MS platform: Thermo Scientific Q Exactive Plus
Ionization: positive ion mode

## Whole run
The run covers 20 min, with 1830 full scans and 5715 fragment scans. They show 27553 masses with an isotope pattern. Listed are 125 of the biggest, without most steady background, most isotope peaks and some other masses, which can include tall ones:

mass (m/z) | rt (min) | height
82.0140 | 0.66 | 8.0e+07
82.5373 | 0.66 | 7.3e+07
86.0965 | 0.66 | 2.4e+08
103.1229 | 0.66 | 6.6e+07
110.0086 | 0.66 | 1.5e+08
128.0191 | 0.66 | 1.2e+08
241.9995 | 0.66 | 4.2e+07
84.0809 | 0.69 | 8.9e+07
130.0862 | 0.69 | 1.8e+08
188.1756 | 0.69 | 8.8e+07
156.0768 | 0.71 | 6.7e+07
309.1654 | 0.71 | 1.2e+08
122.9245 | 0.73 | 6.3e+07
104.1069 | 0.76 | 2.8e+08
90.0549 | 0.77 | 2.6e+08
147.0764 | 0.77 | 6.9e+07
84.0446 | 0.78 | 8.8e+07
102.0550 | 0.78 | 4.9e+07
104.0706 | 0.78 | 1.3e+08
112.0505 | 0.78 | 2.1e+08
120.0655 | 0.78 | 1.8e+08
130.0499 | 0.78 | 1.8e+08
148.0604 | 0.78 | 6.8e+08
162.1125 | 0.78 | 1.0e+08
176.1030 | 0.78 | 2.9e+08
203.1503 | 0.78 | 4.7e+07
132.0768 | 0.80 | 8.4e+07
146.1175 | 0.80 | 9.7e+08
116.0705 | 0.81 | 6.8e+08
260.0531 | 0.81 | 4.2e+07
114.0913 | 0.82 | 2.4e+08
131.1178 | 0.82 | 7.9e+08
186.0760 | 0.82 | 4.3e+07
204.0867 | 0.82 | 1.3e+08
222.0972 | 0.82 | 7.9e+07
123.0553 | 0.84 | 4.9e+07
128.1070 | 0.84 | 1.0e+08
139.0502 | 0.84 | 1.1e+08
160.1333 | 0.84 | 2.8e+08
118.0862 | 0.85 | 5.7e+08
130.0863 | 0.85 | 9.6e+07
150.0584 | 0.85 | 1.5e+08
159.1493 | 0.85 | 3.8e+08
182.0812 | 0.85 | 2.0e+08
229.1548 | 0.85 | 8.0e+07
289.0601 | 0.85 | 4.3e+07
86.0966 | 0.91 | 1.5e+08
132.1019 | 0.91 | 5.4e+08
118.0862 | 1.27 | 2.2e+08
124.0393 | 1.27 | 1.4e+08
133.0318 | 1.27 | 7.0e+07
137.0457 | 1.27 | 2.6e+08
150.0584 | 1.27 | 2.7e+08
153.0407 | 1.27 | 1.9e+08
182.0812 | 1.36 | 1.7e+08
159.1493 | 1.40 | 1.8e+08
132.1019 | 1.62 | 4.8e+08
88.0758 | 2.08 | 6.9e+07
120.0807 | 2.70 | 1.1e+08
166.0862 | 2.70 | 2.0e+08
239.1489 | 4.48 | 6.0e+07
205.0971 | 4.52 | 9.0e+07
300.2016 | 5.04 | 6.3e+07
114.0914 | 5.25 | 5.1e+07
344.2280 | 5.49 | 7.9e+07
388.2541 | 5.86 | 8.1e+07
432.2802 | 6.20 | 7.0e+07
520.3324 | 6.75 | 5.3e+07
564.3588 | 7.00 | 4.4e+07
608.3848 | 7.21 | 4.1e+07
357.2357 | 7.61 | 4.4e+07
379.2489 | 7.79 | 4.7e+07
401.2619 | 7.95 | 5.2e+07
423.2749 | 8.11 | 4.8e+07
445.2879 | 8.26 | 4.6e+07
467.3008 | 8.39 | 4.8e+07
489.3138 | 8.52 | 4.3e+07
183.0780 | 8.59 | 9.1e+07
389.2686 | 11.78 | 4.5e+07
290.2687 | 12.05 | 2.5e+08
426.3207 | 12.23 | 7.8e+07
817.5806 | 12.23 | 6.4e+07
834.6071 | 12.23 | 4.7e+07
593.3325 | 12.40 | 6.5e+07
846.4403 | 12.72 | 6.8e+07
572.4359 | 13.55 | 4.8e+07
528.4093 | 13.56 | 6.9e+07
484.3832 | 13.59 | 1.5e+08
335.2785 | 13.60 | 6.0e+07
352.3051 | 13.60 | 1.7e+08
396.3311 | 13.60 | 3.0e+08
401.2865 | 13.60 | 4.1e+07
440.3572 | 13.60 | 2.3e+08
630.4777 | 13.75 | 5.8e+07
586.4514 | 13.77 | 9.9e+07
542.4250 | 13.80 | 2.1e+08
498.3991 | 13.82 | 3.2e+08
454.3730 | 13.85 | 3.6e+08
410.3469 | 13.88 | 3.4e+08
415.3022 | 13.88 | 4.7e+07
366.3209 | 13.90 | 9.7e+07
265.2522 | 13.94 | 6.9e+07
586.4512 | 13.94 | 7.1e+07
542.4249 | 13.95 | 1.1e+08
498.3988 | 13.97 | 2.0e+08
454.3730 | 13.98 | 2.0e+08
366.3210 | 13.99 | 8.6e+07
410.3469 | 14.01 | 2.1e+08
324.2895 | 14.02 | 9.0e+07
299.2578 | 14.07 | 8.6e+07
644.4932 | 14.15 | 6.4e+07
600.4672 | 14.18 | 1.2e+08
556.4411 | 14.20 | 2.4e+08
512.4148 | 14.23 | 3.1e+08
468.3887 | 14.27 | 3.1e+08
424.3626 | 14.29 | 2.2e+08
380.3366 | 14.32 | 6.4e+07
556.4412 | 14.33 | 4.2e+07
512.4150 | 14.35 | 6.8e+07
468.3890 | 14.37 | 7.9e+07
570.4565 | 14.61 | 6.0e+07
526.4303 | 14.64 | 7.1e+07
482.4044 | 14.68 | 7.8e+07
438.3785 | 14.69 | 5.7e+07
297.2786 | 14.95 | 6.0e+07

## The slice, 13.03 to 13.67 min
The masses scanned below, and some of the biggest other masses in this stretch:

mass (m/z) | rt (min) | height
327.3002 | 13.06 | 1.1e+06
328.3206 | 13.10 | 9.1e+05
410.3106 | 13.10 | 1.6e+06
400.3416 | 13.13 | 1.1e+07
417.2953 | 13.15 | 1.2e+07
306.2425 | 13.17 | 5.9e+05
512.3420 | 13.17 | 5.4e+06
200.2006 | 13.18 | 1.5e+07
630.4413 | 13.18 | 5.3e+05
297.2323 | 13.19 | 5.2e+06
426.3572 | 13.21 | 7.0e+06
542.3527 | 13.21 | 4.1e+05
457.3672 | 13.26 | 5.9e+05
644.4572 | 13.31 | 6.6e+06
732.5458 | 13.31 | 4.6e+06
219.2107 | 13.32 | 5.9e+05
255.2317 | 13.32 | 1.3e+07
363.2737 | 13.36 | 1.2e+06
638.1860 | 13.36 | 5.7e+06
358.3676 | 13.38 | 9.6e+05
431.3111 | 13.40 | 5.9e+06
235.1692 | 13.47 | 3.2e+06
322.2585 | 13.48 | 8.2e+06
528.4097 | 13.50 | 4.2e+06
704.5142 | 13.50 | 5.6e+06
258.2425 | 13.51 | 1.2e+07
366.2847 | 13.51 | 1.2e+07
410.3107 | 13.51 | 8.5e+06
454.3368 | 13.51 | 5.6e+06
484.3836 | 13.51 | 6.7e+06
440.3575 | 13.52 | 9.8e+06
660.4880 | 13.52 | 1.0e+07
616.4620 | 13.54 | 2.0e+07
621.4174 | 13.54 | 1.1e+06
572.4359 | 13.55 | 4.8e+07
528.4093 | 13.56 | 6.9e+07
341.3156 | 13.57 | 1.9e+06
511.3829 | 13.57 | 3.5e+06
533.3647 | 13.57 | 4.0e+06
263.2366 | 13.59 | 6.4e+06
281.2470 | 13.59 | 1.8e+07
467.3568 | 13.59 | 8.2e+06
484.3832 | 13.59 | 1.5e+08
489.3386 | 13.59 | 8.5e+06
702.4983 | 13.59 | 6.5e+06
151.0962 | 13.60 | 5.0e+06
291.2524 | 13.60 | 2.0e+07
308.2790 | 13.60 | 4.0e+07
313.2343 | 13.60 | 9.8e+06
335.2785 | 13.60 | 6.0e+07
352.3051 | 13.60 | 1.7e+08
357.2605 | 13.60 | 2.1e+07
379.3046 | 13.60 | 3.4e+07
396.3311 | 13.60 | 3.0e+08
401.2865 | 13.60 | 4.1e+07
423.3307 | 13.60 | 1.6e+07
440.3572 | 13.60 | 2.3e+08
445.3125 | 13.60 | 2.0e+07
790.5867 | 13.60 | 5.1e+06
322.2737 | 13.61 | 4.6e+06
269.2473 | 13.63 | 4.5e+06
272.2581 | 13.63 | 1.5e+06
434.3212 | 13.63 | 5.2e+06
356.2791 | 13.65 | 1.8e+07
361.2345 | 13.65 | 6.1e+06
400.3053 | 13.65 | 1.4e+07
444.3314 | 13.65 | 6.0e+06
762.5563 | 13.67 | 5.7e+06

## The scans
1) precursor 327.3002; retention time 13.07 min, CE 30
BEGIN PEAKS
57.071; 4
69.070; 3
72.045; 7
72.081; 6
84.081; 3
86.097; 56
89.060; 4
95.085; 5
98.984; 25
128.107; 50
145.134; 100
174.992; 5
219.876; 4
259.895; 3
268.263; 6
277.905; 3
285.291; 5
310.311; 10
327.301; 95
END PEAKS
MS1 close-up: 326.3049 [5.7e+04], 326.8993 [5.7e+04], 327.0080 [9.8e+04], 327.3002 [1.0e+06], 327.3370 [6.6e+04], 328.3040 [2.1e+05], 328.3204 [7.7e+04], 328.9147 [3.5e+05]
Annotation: Likely formula C19H38N2O2 ([M+H]+, ion C19H39N2O2+). Estimated probability 0.95.
Peak formulas, by exact mass: 72.045 = C3H6NO+; 72.081 = C4H10N+; 86.097 = C5H12N+; 95.085 = C7H11+; 128.107 = C7H14NO+; 145.134 = C7H17N2O+; 268.263 = C17H34NO+ (C2H5NO lost); 285.291 = C17H37N2O+ (C2H2O lost); 327.301 = precursor
Chance of each structure for C19H38N2O2 [M+H]+: CCCCCCCCCCCC(=O)NCCCCCNC(C)=O (in silico): 0.21; not listed: 0.79

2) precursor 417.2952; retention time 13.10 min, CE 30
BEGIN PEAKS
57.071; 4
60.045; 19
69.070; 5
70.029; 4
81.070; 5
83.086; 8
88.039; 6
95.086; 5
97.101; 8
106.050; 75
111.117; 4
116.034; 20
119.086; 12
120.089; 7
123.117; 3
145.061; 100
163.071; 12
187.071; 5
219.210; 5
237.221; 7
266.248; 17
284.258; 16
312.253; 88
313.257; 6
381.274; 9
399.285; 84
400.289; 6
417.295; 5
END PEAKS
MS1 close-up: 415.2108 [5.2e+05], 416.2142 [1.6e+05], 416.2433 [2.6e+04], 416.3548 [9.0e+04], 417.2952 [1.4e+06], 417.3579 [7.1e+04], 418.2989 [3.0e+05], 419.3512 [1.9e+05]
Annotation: Likely formula C21H40N2O6 ([M+H]+, ion C21H41N2O6+). Estimated probability 0.99. Likely class: Carboxylic acids and derivatives.
Peak formulas, by exact mass: 57.071 = C4H9+; 60.045 = C2H6NO+; 69.070 = C5H9+; 81.070 = C6H9+; 83.086 = C6H11+; 88.039 = C3H6NO2+; 95.086 = C7H11+; 97.101 = C7H13+; 106.050 = C3H8NO3+; 116.034 = C4H6NO3+; 119.086 = C9H11+; 145.061 = C5H9N2O3+; 163.071 = C5H11N2O4+; 187.071 = C7H11N2O4+; 219.210 = C16H27+; 237.221 = C16H29O+; 266.248 = C17H32NO+; 284.258 = C17H34NO2+; 312.253 = C18H34NO3+; 381.274 = C21H37N2O4+ (2 H2O lost); 399.285 = C21H39N2O5+ (H2O lost); 417.295 = precursor
Chance of each structure for C21H40N2O6 [M+H]+: CCCCCCCCCCCCCC(O)CC(=O)NCC(=O)NC(CO)C(=O)O (in silico): 0.15; CC(C)CCCCCCCCCCC(O)CC(=O)NCC(=O)NC(CO)C(=O)O (in silico): 0.06; not listed: 0.79

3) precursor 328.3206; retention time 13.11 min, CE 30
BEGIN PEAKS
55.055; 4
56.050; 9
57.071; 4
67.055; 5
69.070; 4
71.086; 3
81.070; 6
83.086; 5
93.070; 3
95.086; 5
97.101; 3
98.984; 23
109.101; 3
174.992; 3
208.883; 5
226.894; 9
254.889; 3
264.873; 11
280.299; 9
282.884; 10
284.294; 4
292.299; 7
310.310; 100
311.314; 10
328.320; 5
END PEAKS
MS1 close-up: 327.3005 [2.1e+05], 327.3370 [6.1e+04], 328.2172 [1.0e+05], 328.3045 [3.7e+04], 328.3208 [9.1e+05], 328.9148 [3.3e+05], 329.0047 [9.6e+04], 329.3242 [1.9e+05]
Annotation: The ion is C20H42NO2+. Estimated probability 0.93.
Peak formulas, by exact mass: 56.050 = C3H6N+; 57.071 = C4H9+; 67.055 = C5H7+; 81.070 = C6H9+; 83.086 = C6H11+; 95.086 = C7H11+; 280.299 = C19H38N+ (CH4O2 lost); 284.294 = C18H38NO+ (C2H4O lost); 292.299 = C20H38N+ (2 H2O lost); 310.310 = C20H40NO+ (H2O lost); 328.320 = precursor

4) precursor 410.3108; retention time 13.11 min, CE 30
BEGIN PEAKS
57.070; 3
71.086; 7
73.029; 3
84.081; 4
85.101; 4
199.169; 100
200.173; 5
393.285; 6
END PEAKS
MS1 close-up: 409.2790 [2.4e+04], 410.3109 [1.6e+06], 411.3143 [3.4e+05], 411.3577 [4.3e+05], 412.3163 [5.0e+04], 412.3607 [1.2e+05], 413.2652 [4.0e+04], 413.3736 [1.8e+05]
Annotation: Likely formula C20H40O7 ([M+NH4]+, ion C20H44NO7+). Estimated probability 0.98.
Peak formulas, by exact mass: 71.086 = C5H11+; 199.169 = C12H23O2+; 393.285 = C20H41O7+ (NH3 lost)
Chance of each structure for C20H40O7 [M+NH4]+: CCCCCCCCCC(=O)OCCOCCOCCOCCOCCO: 0.41; not listed: 0.59

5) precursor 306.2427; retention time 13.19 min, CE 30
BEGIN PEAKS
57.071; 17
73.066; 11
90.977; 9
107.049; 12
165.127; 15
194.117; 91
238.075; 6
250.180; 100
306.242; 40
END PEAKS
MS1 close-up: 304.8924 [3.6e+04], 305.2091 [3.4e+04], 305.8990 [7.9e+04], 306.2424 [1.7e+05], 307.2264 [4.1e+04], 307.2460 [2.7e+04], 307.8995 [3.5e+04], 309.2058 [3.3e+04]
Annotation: The ion is C19H32NO2+. Estimated probability 1.00. Likely class: Benzene and substituted derivatives.
Peak formulas, by exact mass: 57.071 = C4H9+; 73.066 = C4H9O+; 107.049 = C7H7O+; 165.127 = C11H17O+; 194.117 = C11H16NO2+; 250.180 = C15H24NO2+ (C4H8 lost); 306.242 = precursor

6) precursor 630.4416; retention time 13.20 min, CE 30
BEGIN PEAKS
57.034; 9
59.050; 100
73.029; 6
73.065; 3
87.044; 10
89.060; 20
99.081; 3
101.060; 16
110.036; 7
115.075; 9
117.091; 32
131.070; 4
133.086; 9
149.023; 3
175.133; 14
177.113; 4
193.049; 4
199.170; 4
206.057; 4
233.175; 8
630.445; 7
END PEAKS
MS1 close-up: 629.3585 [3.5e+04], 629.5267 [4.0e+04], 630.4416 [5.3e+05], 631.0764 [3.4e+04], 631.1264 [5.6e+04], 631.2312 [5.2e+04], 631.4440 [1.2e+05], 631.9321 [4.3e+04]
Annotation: Likely formula C30H60O12 ([M+NH4]+, ion C30H64NO12+). Estimated probability 0.77.
Peak formulas, by exact mass: 57.034 = C3H5O+; 59.050 = C3H7O+; 73.029 = C3H5O2+; 87.044 = C4H7O2+; 89.060 = C4H9O2+; 101.060 = C5H9O2+; 115.075 = C6H11O2+; 117.091 = C6H13O2+; 175.133 = C9H19O3+; 177.113 = C8H17O4+; 193.049 = C10H9O4+; 233.175 = C12H25O4+; 630.445 = precursor

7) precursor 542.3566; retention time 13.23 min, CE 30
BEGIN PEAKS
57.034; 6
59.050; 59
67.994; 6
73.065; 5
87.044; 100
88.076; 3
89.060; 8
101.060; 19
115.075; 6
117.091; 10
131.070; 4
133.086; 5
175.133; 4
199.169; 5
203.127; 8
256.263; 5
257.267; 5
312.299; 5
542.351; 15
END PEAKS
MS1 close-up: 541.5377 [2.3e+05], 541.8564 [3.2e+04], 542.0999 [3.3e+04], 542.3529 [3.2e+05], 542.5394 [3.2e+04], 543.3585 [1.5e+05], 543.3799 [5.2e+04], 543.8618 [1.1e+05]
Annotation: Small ions: 117.091 C6H13O2+, 115.075 C6H11O2+, 101.060 C5H9O2+, 89.060 C4H9O2+, 87.044 C4H7O2+, 73.065 C4H9O+, 59.050 C3H7O+, 57.034 C3H5O+.

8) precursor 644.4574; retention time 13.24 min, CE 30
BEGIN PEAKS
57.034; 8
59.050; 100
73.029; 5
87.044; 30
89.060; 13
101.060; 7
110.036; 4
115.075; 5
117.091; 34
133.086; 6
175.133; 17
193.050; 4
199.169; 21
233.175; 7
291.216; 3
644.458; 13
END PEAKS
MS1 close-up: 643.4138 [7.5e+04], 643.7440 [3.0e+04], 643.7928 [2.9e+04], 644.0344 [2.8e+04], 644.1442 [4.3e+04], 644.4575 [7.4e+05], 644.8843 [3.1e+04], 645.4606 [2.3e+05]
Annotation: Likely formula C31H62O12 ([M+NH4]+, ion C31H66NO12+). Estimated probability 0.78.
Peak formulas, by exact mass: 57.034 = C3H5O+; 59.050 = C3H7O+; 73.029 = C3H5O2+; 87.044 = C4H7O2+; 89.060 = C4H9O2+; 101.060 = C5H9O2+; 115.075 = C6H11O2+; 117.091 = C6H13O2+; 175.133 = C9H19O3+; 199.169 = C12H23O2+; 233.175 = C12H25O4+; 644.458 = precursor

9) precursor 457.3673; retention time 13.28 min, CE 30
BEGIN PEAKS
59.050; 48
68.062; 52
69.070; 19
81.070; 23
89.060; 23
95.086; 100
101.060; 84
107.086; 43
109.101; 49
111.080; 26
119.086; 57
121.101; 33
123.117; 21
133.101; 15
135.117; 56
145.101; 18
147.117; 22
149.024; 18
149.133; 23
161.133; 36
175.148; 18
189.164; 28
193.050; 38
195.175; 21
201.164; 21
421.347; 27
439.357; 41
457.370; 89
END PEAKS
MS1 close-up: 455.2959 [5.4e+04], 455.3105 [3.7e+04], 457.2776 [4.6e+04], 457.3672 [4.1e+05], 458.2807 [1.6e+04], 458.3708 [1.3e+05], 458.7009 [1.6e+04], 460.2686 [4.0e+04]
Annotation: Likely formula C30H48O3 ([M+H]+, ion C30H49O3+). Estimated probability 0.91.
Peak formulas, by exact mass: 59.050 = C3H7O+; 69.070 = C5H9+; 81.070 = C6H9+; 95.086 = C7H11+; 101.060 = C5H9O2+; 107.086 = C8H11+; 109.101 = C8H13+; 111.080 = C7H11O+; 119.086 = C9H11+; 121.101 = C9H13+; 123.117 = C9H15+; 135.117 = C10H15+; 145.101 = C11H13+; 147.117 = C11H15+; 149.024 = C8H5O3+; 149.133 = C11H17+; 161.133 = C12H17+; 175.148 = C13H19+; 189.164 = C14H21+; 195.175 = C13H23O+; 201.164 = C15H21+; 421.347 = C30H45O+ (2 H2O lost); 439.357 = C30H47O2+ (H2O lost); 457.370 = precursor

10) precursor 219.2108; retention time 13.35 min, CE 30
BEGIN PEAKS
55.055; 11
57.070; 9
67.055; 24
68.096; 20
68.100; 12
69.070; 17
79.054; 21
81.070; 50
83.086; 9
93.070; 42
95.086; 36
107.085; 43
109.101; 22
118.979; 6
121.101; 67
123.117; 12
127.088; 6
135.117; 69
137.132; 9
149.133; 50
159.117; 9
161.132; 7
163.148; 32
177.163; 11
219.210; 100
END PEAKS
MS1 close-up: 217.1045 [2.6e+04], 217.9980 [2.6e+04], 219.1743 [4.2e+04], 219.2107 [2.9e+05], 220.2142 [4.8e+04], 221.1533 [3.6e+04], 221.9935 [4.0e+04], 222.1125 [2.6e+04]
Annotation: The ion is C16H27+. Estimated probability 1.00.
Peak formulas, by exact mass: 55.055 = C4H7+; 57.070 = C4H9+; 67.055 = C5H7+; 69.070 = C5H9+; 79.054 = C6H7+; 81.070 = C6H9+; 83.086 = C6H11+; 93.070 = C7H9+; 95.086 = C7H11+; 107.085 = C8H11+; 109.101 = C8H13+; 121.101 = C9H13+ (C7H14 lost); 123.117 = C9H15+ (C7H12 lost); 135.117 = C10H15+ (C6H12 lost); 137.132 = C10H17+ (C6H10 lost); 149.133 = C11H17+ (C5H10 lost); 161.132 = C12H17+ (C4H10 lost); 163.148 = C12H19+ (C4H8 lost); 177.163 = C13H21+ (C3H6 lost); 219.210 = precursor

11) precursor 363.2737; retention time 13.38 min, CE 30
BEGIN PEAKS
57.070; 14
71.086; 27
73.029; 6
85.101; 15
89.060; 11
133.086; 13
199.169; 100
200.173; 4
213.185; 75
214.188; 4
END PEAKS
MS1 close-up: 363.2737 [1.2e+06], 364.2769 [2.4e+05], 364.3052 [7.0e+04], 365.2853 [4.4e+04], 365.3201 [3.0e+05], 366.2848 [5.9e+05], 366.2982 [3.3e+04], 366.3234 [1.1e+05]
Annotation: Likely formula C19H38O6 ([M+H]+, ion C19H39O6+). Estimated probability 0.91.
Peak formulas, by exact mass: 57.070 = C4H9+; 71.086 = C5H11+; 73.029 = C3H5O2+; 85.101 = C6H13+; 89.060 = C4H9O2+; 199.169 = C12H23O2+; 213.185 = C13H25O2+

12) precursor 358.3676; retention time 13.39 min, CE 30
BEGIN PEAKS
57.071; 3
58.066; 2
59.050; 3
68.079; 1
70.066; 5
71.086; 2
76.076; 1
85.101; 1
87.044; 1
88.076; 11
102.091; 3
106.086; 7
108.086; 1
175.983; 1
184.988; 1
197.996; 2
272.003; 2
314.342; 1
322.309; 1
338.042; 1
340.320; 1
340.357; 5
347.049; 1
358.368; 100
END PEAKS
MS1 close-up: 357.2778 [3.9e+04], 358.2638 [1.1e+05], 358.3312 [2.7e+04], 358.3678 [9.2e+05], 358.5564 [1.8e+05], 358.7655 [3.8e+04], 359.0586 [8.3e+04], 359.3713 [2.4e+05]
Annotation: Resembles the [M+H]+ spectrum of Lauryldiethanolamine (CCCCCCCCCCCCN(CCO)CCO, m/z 274.2741); the precursor differs by +C6H12. Formula C22H47NO2, [M+H]+. The formula is firmer than the structure.
Peak formulas, by exact mass: 57.071 = C4H9+; 58.066 = C3H8N+; 70.066 = C4H8N+; 71.086 = C5H11+; 85.101 = C6H13+; 88.076 = C4H10NO+; 102.091 = C5H12NO+; 106.086 = C4H12NO2+; 314.342 = C20H44NO+ (C2H4O lost); 340.357 = C22H46NO+ (H2O lost); 358.368 = precursor

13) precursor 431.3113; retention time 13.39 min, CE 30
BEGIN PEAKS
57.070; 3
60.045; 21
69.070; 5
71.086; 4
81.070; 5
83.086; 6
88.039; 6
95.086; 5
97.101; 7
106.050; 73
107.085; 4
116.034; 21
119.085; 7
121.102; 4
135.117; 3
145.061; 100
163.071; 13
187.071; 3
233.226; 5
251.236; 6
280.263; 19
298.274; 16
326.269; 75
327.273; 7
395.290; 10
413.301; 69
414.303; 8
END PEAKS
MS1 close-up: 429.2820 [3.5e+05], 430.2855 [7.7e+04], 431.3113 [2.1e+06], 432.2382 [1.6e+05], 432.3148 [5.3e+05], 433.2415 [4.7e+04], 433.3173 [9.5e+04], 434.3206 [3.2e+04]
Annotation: Likely formula C22H42N2O6 ([M+H]+, ion C22H43N2O6+). Estimated probability 0.98.
Peak formulas, by exact mass: 60.045 = C2H6NO+; 69.070 = C5H9+; 71.086 = C5H11+; 81.070 = C6H9+; 83.086 = C6H11+; 88.039 = C3H6NO2+; 95.086 = C7H11+; 97.101 = C7H13+; 106.050 = C3H8NO3+; 116.034 = C4H6NO3+; 119.085 = C9H11+; 145.061 = C5H9N2O3+; 163.071 = C5H11N2O4+; 233.226 = C17H29+; 251.236 = C17H31O+; 280.263 = C18H34NO+; 298.274 = C18H36NO2+; 326.269 = C19H36NO3+; 395.290 = C22H39N2O4+ (2 H2O lost); 413.301 = C22H41N2O5+ (H2O lost)

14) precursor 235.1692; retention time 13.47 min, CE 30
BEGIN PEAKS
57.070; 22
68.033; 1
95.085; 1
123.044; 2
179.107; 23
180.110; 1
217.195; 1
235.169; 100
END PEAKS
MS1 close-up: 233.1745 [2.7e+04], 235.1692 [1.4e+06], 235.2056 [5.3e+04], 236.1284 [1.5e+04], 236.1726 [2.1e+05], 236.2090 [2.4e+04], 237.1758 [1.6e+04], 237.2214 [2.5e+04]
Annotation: The ion is C15H23O2+. Estimated probability 1.00.
Peak formulas, by exact mass: 57.070 = C4H9+; 123.044 = C7H7O2+; 179.107 = C11H15O2+ (C4H8 lost); 235.169 = precursor

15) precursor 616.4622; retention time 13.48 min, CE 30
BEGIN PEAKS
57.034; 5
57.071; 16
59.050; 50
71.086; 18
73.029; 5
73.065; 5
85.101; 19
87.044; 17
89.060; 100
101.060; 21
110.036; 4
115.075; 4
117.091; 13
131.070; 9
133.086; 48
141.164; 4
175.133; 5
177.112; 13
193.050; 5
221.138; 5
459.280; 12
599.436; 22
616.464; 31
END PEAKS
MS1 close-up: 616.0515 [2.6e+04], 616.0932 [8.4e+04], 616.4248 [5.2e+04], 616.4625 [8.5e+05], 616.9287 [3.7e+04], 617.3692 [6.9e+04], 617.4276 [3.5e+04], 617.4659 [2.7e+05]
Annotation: Likely formula C30H62O11 ([M+NH4]+, ion C30H66NO11+). Estimated probability 0.94.
Peak formulas, by exact mass: 57.034 = C3H5O+; 57.071 = C4H9+; 59.050 = C3H7O+; 71.086 = C5H11+; 73.029 = C3H5O2+; 73.065 = C4H9O+; 85.101 = C6H13+; 87.044 = C4H7O2+; 89.060 = C4H9O2+; 101.060 = C5H9O2+; 115.075 = C6H11O2+; 117.091 = C6H13O2+; 131.070 = C6H11O3+; 141.164 = C10H21+; 175.133 = C9H19O3+; 177.112 = C8H17O4+; 193.050 = C10H9O4+; 221.138 = C10H21O5+; 459.280 = C20H43O11+; 599.436 = C30H63O11+ (NH3 lost); 616.464 = precursor
Chance of each structure for C30H62O11 [M+NH4]+: CCCCCCCCCCOCCOCCOCCOCCOCCOCCOCCOCCOCCOCCO: 0.46; not listed: 0.54

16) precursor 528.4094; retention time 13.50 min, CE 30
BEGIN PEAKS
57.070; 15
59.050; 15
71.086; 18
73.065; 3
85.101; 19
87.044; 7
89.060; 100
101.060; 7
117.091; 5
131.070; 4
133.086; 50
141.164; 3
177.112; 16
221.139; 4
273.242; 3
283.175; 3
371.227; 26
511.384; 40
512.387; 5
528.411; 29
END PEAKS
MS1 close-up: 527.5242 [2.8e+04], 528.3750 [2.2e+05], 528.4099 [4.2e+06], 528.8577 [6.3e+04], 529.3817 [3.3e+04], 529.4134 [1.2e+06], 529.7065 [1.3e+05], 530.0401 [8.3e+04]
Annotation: [M+NH4]+ of C26H54O9; a weak lead is CCCCCCCCCCOCCOCCOCCOCCOCCOCCOCCOCCO or something close to it. Estimated probability 0.59.
Peak formulas, by exact mass: 57.070 = C4H9+; 59.050 = C3H7O+; 71.086 = C5H11+; 85.101 = C6H13+; 87.044 = C4H7O2+; 89.060 = C4H9O2+; 101.060 = C5H9O2+; 117.091 = C6H13O2+; 131.070 = C6H11O3+; 177.112 = C8H17O4+; 221.139 = C10H21O5+; 371.227 = C16H35O9+; 511.384 = C26H55O9+ (NH3 lost); 528.411 = precursor

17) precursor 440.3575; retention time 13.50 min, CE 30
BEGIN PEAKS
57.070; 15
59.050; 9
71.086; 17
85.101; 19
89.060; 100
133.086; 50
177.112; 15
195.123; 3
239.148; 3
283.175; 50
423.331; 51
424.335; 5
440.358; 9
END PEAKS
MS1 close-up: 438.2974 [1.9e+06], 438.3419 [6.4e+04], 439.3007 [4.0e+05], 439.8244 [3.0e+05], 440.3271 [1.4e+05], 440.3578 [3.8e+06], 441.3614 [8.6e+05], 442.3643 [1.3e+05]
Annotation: Likely formula C22H46O7 ([M+NH4]+, ion C22H50NO7+). Estimated probability 0.97. Likely class: Organooxygen compounds.
Peak formulas, by exact mass: 57.070 = C4H9+; 59.050 = C3H7O+; 71.086 = C5H11+; 85.101 = C6H13+; 89.060 = C4H9O2+; 177.112 = C8H17O4+; 283.175 = C12H27O7+; 423.331 = C22H47O7+ (NH3 lost); 440.358 = precursor
Chance of each structure for C22H46O7 [M+NH4]+: CCCCCCCCCCOCCOCCOCCOCCOCCOCCO: 0.45; CC(C)CCCCCCCOCCOCCOCCOCCOCCOCCO: 0.06; not listed: 0.49

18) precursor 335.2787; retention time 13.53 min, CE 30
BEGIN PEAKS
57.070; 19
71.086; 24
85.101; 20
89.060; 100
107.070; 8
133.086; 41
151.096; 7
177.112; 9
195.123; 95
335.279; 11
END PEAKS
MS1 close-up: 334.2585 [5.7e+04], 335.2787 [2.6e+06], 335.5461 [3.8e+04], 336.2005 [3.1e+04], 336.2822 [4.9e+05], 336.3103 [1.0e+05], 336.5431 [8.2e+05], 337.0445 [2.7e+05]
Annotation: The ion is C18H39O5+. Estimated probability 1.00. Likely class: Organooxygen compounds.
Peak formulas, by exact mass: 57.070 = C4H9+; 71.086 = C5H11+; 85.101 = C6H13+; 107.070 = C4H11O3+; 151.096 = C6H15O4+; 195.123 = C8H19O5+; 335.279 = precursor

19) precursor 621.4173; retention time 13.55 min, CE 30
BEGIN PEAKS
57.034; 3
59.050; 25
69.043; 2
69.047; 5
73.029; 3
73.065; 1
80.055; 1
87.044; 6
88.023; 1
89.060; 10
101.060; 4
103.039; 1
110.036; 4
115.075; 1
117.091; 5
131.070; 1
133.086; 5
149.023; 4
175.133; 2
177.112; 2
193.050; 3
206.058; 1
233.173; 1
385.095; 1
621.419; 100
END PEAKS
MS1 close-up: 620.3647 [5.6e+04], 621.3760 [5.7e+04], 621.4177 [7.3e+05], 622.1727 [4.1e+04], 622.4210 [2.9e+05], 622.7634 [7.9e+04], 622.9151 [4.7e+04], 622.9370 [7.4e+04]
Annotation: Elutes with scan 15, and the two masses fit one molecule, C30H62O11, as [M+NH4]+ there and [M+Na]+ here. [M+Na]+ of C30H62O11; a weak lead is CCCCCCCCCCOCCOCCOCCOCCOCCOCCOCCOCCOCCOCCO or something close to it. Estimated probability 0.51. Likely class: Organooxygen compounds. This ion alone may not settle the call.
Peak formulas, by exact mass: 57.034 = C3H5O+; 59.050 = C3H7O+; 73.029 = C3H5O2+; 73.065 = C4H9O+; 87.044 = C4H7O2+; 89.060 = C4H9O2+; 101.060 = C5H9O2+; 110.036 = C6H6O2+•; 115.075 = C6H11O2+; 117.091 = C6H13O2+; 131.070 = C6H11O3+; 149.023 = C8H5O3+; 175.133 = C9H19O3+; 177.112 = C8H17O4+; 193.050 = C10H9O4+; 621.419 = precursor

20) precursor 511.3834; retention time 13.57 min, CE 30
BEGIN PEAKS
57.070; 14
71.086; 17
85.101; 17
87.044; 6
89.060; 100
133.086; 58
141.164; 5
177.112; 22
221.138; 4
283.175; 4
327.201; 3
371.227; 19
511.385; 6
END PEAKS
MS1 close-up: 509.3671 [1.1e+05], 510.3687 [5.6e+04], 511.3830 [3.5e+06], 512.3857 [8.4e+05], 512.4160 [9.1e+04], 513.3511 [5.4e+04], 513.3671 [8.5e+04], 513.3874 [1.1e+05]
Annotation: The ion is C26H55O9+. Estimated probability 1.00.
Peak formulas, by exact mass: 57.070 = C4H9+; 71.086 = C5H11+; 85.101 = C6H13+; 87.044 = C4H7O2+; 89.060 = C4H9O2+; 141.164 = C10H21+; 177.112 = C8H17O4+; 221.138 = C10H21O5+; 283.175 = C12H27O7+; 371.227 = C16H35O9+; 511.385 = precursor

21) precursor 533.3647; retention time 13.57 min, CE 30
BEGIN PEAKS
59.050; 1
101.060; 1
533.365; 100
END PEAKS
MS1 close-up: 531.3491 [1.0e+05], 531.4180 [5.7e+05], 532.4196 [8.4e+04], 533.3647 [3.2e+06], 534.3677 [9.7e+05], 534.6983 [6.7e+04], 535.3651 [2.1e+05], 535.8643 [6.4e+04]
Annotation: Appears at about the same time as scan 20, and together they fit one molecule, C26H54O9, as [M+H]+ there and [M+Na]+ here. [M+Na]+ of C26H54O9; a weak lead is CCCCCCCCCCOCCOCCOCCOCCOCCOCCOCCOCCO or something close to it. Estimated probability 0.57. Likely class: Organooxygen compounds. This ion alone may not settle the call.
Peak formulas, by exact mass: 59.050 = C3H7O+; 101.060 = C5H9O2+; 533.365 = precursor

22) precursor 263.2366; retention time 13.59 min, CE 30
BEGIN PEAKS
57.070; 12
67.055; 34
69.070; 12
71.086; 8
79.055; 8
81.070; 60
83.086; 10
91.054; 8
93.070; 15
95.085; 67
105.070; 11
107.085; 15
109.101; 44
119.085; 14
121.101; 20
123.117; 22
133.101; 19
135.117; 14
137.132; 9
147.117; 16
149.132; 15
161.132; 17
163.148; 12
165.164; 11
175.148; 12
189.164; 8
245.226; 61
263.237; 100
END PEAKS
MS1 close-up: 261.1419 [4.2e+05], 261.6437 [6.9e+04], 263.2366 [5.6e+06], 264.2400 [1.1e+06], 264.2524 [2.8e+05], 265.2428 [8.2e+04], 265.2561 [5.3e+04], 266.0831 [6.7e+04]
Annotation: The ion is C18H31O+. Estimated probability 1.00.
Peak formulas, by exact mass: 57.070 = C4H9+; 67.055 = C5H7+; 69.070 = C5H9+; 71.086 = C5H11+; 79.055 = C6H7+; 81.070 = C6H9+; 83.086 = C6H11+; 91.054 = C7H7+; 93.070 = C7H9+; 95.085 = C7H11+; 105.070 = C8H9+; 107.085 = C8H11+; 109.101 = C8H13+; 119.085 = C9H11+; 121.101 = C9H13+; 123.117 = C9H15+; 135.117 = C10H15+; 137.132 = C10H17+; 147.117 = C11H15+; 149.132 = C11H17+; 161.132 = C12H17+; 163.148 = C12H19+; 165.164 = C12H21+ (C6H10O lost); 175.148 = C13H19+ (C5H12O lost); 189.164 = C14H21+ (C4H10O lost); 245.226 = C18H29+ (H2O lost); 263.237 = precursor

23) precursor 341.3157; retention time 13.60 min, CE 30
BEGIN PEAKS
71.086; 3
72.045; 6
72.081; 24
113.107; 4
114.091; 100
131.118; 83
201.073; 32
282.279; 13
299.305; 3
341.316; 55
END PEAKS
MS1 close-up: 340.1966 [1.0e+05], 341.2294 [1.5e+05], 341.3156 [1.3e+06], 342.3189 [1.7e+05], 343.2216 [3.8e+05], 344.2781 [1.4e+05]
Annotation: Likely formula C20H40N2O2 ([M+H]+, ion C20H41N2O2+). Estimated probability 0.96. Likely class: Carboximidic acids and derivatives.
Peak formulas, by exact mass: 72.045 = C3H6NO+; 72.081 = C4H10N+; 114.091 = C6H12NO+; 131.118 = C6H15N2O+; 282.279 = C18H36NO+ (C2H5NO lost); 341.316 = precursor
Chance of each structure for C20H40N2O2 [M+H]+: N-Acetyl-Myristoyl-Putrescine, CCCCCCCCCCCCCC(=O)NCCCCNC(C)=O (in silico): 0.09; not listed: 0.91

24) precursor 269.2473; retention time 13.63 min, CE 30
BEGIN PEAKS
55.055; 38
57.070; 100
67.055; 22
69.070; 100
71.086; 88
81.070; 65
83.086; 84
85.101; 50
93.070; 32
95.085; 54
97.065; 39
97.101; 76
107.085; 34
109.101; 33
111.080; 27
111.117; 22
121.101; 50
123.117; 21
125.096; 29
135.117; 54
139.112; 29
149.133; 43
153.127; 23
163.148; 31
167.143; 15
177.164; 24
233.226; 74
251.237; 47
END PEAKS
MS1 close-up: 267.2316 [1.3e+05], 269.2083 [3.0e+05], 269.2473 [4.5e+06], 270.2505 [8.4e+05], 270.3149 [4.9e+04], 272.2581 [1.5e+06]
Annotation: The ion is C17H33O2+. Estimated probability 1.00.
Peak formulas, by exact mass: 55.055 = C4H7+; 57.070 = C4H9+; 67.055 = C5H7+; 69.070 = C5H9+; 71.086 = C5H11+; 81.070 = C6H9+; 83.086 = C6H11+; 85.101 = C6H13+; 93.070 = C7H9+; 95.085 = C7H11+; 97.065 = C6H9O+; 97.101 = C7H13+; 107.085 = C8H11+; 109.101 = C8H13+; 111.080 = C7H11O+; 111.117 = C8H15+; 121.101 = C9H13+; 123.117 = C9H15+; 125.096 = C8H13O+; 135.117 = C10H15+; 139.112 = C9H15O+; 153.127 = C10H17O+; 167.143 = C11H19O+; 233.226 = C17H29+ (2 H2O lost); 251.237 = C17H31O+ (H2O lost)
Chance of each structure for C17H34O3 [M+H-H2O]+: methyl 7-hydroxyhexadecanoate, CCCCCCCCCC(O)CCCCCC(=O)OC: 0.07; methyl 10-hydroxyhexadecanoate, CCCCCCC(O)CCCCCCCCC(=O)OC: 0.07; methyl 8-hydroxyhexadecanoate, CCCCCCCCC(O)CCCCCCC(=O)OC: 0.06; methyl 6-hydroxyhexadecanoate, CCCCCCCCCCC(O)CCCCC(=O)OC: 0.05; methyl 9-hydroxyhexadecanoate, CCCCCCCC(O)CCCCCCCC(=O)OC: 0.03; not listed: 0.72

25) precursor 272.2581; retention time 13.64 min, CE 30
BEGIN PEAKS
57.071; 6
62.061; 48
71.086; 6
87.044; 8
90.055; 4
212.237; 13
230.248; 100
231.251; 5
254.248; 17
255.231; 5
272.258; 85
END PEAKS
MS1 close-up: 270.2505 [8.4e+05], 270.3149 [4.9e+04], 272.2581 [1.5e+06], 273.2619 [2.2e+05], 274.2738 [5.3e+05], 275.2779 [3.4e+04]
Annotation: Lipid: NAE 14:0 (C16H33NO2, [M+H]+).
Peak formulas, by exact mass: 57.071 = C4H9+; 62.061 = C2H8NO+; 71.086 = C5H11+; 87.044 = C4H7O2+; 212.237 = C14H30N+ (C2H4O2 lost); 230.248 = C14H32NO+ (C2H2O lost); 254.248 = C16H32NO+ (H2O lost); 255.231 = C16H31O2+ (NH3 lost); 272.258 = precursor

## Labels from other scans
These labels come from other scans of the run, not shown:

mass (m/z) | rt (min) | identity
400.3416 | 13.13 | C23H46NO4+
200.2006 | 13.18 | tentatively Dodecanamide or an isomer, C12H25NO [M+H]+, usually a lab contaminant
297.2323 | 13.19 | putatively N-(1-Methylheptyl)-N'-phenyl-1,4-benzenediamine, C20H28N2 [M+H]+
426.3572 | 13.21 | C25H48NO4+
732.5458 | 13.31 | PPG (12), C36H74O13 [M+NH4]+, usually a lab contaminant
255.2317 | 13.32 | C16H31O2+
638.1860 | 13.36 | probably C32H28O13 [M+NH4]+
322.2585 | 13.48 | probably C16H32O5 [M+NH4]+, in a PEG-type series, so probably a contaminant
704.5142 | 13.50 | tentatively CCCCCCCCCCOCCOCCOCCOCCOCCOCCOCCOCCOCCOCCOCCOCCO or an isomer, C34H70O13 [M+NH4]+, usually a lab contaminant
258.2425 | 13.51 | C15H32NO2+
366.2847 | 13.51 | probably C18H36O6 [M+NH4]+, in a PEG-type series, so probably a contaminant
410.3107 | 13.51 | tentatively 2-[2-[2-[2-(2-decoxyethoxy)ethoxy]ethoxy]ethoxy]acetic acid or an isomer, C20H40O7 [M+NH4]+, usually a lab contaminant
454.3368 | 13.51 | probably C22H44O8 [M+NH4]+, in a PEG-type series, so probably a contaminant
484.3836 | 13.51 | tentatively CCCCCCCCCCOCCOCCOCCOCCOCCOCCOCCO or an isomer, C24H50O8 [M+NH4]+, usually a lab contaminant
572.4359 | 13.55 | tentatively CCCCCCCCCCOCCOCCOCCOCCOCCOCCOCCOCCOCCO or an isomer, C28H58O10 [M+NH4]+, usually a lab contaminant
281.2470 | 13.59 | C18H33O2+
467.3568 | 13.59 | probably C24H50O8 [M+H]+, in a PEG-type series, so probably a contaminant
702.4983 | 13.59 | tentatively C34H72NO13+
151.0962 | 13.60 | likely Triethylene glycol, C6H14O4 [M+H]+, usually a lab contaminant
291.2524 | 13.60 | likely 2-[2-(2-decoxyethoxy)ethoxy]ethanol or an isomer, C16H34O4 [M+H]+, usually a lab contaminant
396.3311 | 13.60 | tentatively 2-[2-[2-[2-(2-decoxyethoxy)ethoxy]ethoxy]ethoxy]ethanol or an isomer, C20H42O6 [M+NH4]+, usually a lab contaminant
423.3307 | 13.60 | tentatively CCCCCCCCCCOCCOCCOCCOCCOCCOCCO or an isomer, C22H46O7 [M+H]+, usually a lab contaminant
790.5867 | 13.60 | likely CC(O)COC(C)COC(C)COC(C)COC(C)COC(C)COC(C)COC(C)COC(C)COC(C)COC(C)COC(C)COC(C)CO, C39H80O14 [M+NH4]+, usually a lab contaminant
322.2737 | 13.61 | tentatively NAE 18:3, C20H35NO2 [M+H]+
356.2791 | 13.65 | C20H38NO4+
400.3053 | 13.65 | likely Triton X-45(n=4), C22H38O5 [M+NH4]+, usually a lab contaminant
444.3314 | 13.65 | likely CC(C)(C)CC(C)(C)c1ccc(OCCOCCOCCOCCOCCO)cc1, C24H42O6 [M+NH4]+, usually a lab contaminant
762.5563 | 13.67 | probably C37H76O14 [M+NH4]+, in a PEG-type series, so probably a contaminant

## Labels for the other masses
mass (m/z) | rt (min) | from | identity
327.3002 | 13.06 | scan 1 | probably C19H38N2O2 [M+H]+
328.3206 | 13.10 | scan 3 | C20H42NO2+
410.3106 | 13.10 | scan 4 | probably C20H40O7 [M+NH4]+
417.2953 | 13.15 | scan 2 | probably C21H40N2O6 [M+H]+
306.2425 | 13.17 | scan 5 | C19H32NO2+
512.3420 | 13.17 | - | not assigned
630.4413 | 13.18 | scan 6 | probably C30H60O12 [M+NH4]+
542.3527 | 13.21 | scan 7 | not assigned
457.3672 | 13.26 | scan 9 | probably C30H48O3 [M+H]+
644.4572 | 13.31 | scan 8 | probably C31H62O12 [M+NH4]+, in a PEG-type series, so probably a contaminant
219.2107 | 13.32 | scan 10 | C16H27+
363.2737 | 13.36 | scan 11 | probably C19H38O6 [M+H]+
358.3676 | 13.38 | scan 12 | probably C22H47NO2 [M+H]+
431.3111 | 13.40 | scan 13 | probably C22H42N2O6 [M+H]+
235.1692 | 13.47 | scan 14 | C15H23O2+
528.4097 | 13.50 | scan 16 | tentatively CCCCCCCCCCOCCOCCOCCOCCOCCOCCOCCOCCO or an isomer, C26H54O9 [M+NH4]+, usually a lab contaminant
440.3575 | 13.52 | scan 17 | probably C22H46O7 [M+NH4]+
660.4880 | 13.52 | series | likely a PEG-type polymer or detergent, in a series 44.026 Da apart in neutral mass
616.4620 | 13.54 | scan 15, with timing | probably [M+NH4]+ of the molecule that gives 621.4174 (tentatively CCCCCCCCCCOCCOCCOCCOCCOCCOCCOCCOCCOCCOCCO or an isomer), usually a lab contaminant
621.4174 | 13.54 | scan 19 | tentatively CCCCCCCCCCOCCOCCOCCOCCOCCOCCOCCOCCOCCOCCO or an isomer, C30H62O11 [M+Na]+, usually a lab contaminant
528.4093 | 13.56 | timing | probably [M+NH4]+ of the molecule that gives 533.3647 (tentatively CCCCCCCCCCOCCOCCOCCOCCOCCOCCOCCOCCO or an isomer), usually a lab contaminant
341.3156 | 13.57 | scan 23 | probably C20H40N2O2 [M+H]+
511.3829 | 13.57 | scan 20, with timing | probably [M+H]+ of the molecule that gives 533.3647 (tentatively CCCCCCCCCCOCCOCCOCCOCCOCCOCCOCCOCCO or an isomer), usually a lab contaminant
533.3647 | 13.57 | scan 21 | tentatively CCCCCCCCCCOCCOCCOCCOCCOCCOCCOCCOCCO or an isomer, C26H54O9 [M+Na]+, usually a lab contaminant
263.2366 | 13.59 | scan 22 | C18H31O+
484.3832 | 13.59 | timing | probably [M+NH4]+ of the molecule that gives 467.3568 (C24H50O8), in a PEG-type series, so probably a contaminant
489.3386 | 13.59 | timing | probably [M+Na]+ of the molecule that gives 467.3568 (C24H50O8), in a PEG-type series, so probably a contaminant
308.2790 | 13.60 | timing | probably [M+NH4]+ of the molecule that gives 291.2524 (likely 2-[2-(2-decoxyethoxy)ethoxy]ethanol or an isomer), usually a lab contaminant
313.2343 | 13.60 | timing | probably [M+Na]+ of the molecule that gives 291.2524 (likely 2-[2-(2-decoxyethoxy)ethoxy]ethanol or an isomer), usually a lab contaminant
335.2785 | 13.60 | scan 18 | C18H39O5+, which with 357.2605 and 352.3051 fits [M+H]+ of C18H38O5, in a PEG-type series, so probably a contaminant
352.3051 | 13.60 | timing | probably [M+NH4]+ of the molecule that gives 335.2785 (C18H38O5), in a PEG-type series, so probably a contaminant
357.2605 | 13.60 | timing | probably [M+Na]+ of the molecule that gives 335.2785 (C18H38O5), in a PEG-type series, so probably a contaminant
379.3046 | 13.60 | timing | probably [M+H]+ of the molecule that gives 396.3311 (C20H42O6), usually a lab contaminant
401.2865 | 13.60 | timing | probably [M+Na]+ of the molecule that gives 396.3311 (C20H42O6), usually a lab contaminant
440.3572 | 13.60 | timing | probably [M+NH4]+ of the molecule that gives 423.3307 (tentatively CCCCCCCCCCOCCOCCOCCOCCOCCOCCO or an isomer), usually a lab contaminant
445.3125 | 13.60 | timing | probably [M+Na]+ of the molecule that gives 423.3307 (tentatively CCCCCCCCCCOCCOCCOCCOCCOCCOCCO or an isomer), usually a lab contaminant
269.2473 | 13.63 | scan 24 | C17H33O2+
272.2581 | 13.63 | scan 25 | NAE 14:0, C16H33NO2 [M+H]+
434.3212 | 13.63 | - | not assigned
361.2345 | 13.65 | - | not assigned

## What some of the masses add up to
- At 13.54 min, 2 masses probably come from one molecule, tentatively CCCCCCCCCCOCCOCCOCCOCCOCCOCCOCCOCCOCCOCCO or an isomer (C30H62O11), usually a lab contaminant: 621.4174 [M+Na]+ and 616.4620 [M+NH4]+.
- At 13.57 min, 3 masses probably come from one molecule, tentatively CCCCCCCCCCOCCOCCOCCOCCOCCOCCOCCOCCO or an isomer (C26H54O9), usually a lab contaminant: 533.3647 [M+Na]+, 511.3829 [M+H]+ and 528.4093 [M+NH4]+.
- At 13.59 min, 3 masses probably come from one molecule, C24H50O8, in a PEG-type series, so probably a contaminant: 467.3568 [M+H]+, 489.3386 [M+Na]+ and 484.3832 [M+NH4]+.
- At 13.60 min, 3 masses probably come from one molecule, likely 2-[2-(2-decoxyethoxy)ethoxy]ethanol or an isomer (C16H34O4), usually a lab contaminant: 291.2524 [M+H]+, 313.2343 [M+Na]+ and 308.2790 [M+NH4]+.
- At 13.60 min, 3 masses probably come from one molecule, tentatively 2-[2-[2-[2-(2-decoxyethoxy)ethoxy]ethoxy]ethoxy]ethanol or an isomer (C20H42O6), usually a lab contaminant: 396.3311 [M+NH4]+, 379.3046 [M+H]+ and 401.2865 [M+Na]+.
- At 13.60 min, 3 masses probably come from one molecule, tentatively CCCCCCCCCCOCCOCCOCCOCCOCCOCCO or an isomer (C22H46O7), usually a lab contaminant: 423.3307 [M+H]+, 445.3125 [M+Na]+ and 440.3572 [M+NH4]+.
- At 13.60 min, 3 masses probably come from one molecule, C18H38O5, in a PEG-type series, so probably a contaminant: 335.2785 [M+H]+, 357.2605 [M+Na]+ and 352.3051 [M+NH4]+.